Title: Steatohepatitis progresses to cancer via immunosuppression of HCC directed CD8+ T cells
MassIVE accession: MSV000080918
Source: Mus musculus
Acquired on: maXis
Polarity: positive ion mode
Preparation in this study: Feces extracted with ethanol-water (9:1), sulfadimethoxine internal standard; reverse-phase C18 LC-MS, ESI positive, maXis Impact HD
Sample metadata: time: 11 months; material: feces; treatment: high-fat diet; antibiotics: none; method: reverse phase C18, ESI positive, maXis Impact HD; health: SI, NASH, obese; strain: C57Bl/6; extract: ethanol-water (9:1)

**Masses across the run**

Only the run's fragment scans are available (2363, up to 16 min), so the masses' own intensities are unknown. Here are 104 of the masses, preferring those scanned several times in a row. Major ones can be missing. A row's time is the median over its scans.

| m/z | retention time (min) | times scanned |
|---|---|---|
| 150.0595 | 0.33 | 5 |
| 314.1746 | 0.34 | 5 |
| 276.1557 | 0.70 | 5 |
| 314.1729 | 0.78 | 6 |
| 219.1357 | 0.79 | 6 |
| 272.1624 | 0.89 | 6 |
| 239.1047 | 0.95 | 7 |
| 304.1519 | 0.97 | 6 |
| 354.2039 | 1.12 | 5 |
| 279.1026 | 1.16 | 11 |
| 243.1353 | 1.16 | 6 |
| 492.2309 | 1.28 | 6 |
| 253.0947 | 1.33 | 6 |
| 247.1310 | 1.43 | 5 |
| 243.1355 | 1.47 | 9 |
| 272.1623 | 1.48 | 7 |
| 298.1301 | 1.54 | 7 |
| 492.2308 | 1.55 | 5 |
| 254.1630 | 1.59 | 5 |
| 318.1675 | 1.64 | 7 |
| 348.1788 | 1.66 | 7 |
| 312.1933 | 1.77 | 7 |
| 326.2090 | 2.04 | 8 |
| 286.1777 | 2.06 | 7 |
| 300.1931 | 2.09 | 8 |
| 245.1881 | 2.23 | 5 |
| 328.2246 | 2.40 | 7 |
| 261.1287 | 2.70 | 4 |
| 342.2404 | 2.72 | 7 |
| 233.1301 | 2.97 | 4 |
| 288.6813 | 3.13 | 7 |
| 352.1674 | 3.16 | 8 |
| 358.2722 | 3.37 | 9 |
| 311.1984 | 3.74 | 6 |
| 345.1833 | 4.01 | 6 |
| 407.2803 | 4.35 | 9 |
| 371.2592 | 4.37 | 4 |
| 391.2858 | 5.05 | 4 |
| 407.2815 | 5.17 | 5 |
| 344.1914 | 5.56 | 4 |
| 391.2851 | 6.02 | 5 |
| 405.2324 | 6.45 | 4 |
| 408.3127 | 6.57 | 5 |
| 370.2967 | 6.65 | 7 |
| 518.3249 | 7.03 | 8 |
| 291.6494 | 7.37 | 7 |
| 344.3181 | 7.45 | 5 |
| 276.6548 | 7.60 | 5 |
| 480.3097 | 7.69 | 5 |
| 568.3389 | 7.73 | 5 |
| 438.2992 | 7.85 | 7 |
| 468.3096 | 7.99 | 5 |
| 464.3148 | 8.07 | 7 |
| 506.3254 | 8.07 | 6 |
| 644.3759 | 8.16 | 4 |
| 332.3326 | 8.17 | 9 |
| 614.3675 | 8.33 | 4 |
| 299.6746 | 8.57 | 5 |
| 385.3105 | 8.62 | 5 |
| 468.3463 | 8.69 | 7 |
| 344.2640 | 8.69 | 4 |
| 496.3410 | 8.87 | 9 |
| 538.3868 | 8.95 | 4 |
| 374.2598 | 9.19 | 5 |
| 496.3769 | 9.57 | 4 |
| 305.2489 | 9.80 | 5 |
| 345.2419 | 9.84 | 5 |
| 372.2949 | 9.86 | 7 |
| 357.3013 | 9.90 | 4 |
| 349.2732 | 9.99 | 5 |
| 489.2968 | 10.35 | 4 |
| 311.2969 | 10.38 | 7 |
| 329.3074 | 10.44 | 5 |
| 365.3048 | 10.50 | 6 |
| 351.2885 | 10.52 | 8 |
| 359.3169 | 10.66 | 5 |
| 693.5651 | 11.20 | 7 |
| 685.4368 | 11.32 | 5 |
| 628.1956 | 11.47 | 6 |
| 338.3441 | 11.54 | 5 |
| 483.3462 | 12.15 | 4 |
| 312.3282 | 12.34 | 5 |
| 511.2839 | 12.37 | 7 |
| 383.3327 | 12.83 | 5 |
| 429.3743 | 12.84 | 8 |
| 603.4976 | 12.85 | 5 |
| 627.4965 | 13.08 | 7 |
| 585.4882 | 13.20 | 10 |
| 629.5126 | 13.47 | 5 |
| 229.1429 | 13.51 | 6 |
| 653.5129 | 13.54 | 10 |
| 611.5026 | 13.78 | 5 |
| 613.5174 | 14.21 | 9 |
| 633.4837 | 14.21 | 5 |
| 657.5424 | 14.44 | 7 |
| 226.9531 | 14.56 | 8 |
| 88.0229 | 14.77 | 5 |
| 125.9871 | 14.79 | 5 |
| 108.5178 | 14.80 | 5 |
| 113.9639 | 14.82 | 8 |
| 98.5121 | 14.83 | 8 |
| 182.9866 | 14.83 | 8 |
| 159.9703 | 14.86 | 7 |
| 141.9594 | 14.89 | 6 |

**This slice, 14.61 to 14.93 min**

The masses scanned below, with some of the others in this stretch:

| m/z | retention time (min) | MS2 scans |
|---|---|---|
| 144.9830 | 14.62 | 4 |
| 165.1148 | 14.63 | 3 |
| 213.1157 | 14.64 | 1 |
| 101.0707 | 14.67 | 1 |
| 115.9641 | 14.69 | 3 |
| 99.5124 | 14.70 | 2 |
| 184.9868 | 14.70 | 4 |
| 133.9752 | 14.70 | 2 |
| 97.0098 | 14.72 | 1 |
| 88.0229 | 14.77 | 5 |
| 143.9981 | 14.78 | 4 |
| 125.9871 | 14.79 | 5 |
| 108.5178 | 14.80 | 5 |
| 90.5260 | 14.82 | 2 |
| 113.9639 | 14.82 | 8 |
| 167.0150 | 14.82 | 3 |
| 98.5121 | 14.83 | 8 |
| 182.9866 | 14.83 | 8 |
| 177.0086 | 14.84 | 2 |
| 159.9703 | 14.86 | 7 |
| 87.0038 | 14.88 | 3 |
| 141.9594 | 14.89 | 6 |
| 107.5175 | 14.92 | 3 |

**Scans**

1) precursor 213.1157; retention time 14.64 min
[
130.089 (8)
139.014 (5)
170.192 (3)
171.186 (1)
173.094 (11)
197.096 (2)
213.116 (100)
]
Ion formula probably C12H13N4+. This scan alone may not settle the call.

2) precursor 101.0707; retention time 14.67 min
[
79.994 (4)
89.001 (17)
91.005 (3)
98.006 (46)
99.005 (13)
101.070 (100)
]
Ion formula C4H9N2O+; adduct and structure open. This scan alone may not settle the call.

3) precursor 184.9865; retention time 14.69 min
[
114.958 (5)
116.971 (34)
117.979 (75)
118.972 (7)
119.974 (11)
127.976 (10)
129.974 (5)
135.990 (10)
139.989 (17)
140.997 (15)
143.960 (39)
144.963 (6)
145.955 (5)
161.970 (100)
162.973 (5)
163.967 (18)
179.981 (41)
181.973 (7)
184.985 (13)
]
Likely inorganic or metal-containing ion.

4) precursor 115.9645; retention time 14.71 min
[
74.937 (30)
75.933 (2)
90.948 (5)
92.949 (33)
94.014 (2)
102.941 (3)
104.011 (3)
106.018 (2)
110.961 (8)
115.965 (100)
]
Likely inorganic or metal-containing ion.

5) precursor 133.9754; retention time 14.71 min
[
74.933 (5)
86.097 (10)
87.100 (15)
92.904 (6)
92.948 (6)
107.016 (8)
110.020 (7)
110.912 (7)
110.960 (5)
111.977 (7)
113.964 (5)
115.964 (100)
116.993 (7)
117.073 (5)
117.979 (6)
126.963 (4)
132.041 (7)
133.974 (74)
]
Likely inorganic or metal-containing ion. This scan alone may not settle the call.

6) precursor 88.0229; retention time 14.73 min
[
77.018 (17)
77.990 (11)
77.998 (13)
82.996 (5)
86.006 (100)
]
Ion formula C3H6NS+; adduct and structure open. This scan alone may not settle the call.

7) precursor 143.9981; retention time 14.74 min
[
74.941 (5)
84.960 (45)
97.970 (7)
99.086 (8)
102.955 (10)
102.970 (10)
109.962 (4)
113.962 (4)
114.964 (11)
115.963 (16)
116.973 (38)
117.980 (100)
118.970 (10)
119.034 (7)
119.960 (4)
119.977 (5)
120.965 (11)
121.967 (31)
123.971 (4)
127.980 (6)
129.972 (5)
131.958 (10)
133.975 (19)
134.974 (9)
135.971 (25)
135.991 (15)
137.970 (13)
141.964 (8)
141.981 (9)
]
Likely inorganic or metal-containing ion.

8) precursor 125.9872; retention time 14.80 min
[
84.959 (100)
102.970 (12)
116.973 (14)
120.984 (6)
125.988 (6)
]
Likely inorganic or metal-containing ion.

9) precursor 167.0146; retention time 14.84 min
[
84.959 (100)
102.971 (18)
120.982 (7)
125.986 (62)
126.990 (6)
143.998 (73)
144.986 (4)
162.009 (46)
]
Probably not a sample metabolite as such: manganese adduct ion, MnC6H10NO+.

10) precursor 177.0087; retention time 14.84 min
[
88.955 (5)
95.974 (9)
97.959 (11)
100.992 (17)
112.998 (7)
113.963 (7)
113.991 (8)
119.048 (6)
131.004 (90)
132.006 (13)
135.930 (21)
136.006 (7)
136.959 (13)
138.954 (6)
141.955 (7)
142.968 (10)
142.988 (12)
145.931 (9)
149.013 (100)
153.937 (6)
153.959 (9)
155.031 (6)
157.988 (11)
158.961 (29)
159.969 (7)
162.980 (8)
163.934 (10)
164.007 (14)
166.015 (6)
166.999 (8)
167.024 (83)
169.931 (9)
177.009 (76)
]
Likely metal adduct ion. This scan alone may not settle the call.

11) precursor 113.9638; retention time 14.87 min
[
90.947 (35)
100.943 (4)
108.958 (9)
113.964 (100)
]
Likely inorganic or metal-containing ion.

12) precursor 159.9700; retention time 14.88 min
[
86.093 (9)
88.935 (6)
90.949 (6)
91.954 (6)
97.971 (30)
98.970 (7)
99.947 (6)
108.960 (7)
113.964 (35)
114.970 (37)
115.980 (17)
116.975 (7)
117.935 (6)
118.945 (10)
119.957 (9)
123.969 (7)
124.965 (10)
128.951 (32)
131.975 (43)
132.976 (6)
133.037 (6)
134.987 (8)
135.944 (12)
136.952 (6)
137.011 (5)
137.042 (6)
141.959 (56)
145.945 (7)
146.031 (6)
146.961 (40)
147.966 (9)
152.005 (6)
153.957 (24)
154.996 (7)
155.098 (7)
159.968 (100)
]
Likely inorganic or metal-containing ion.

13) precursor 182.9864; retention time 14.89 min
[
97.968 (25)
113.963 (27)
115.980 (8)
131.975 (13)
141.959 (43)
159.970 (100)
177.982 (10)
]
Likely inorganic or metal-containing ion.

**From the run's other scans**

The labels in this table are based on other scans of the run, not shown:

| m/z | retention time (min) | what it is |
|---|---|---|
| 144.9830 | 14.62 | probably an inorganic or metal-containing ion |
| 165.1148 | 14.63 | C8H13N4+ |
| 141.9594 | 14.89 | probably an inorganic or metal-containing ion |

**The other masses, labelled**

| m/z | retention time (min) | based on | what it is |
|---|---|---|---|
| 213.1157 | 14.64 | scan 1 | tentatively C12H13N4+ |
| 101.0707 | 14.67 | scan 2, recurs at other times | probably C4H9N2O+ (perhaps background, or a peak's tail) |
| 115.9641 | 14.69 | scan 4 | probably an inorganic or metal-containing ion |
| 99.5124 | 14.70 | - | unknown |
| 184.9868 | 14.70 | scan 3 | probably an inorganic or metal-containing ion |
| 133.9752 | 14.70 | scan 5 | probably an inorganic or metal-containing ion |
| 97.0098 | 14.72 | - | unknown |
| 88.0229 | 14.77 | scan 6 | probably C3H6NS+ |
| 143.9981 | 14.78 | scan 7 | probably an inorganic or metal-containing ion |
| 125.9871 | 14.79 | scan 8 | probably an inorganic or metal-containing ion |
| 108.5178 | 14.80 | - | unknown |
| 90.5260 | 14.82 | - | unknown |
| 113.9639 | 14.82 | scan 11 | probably an inorganic or metal-containing ion |
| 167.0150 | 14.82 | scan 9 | probably a manganese adduct ion |
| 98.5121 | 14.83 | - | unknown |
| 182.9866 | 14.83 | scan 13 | probably an inorganic or metal-containing ion |
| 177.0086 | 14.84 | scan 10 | probably a metal adduct ion |
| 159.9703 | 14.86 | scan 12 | probably an inorganic or metal-containing ion |
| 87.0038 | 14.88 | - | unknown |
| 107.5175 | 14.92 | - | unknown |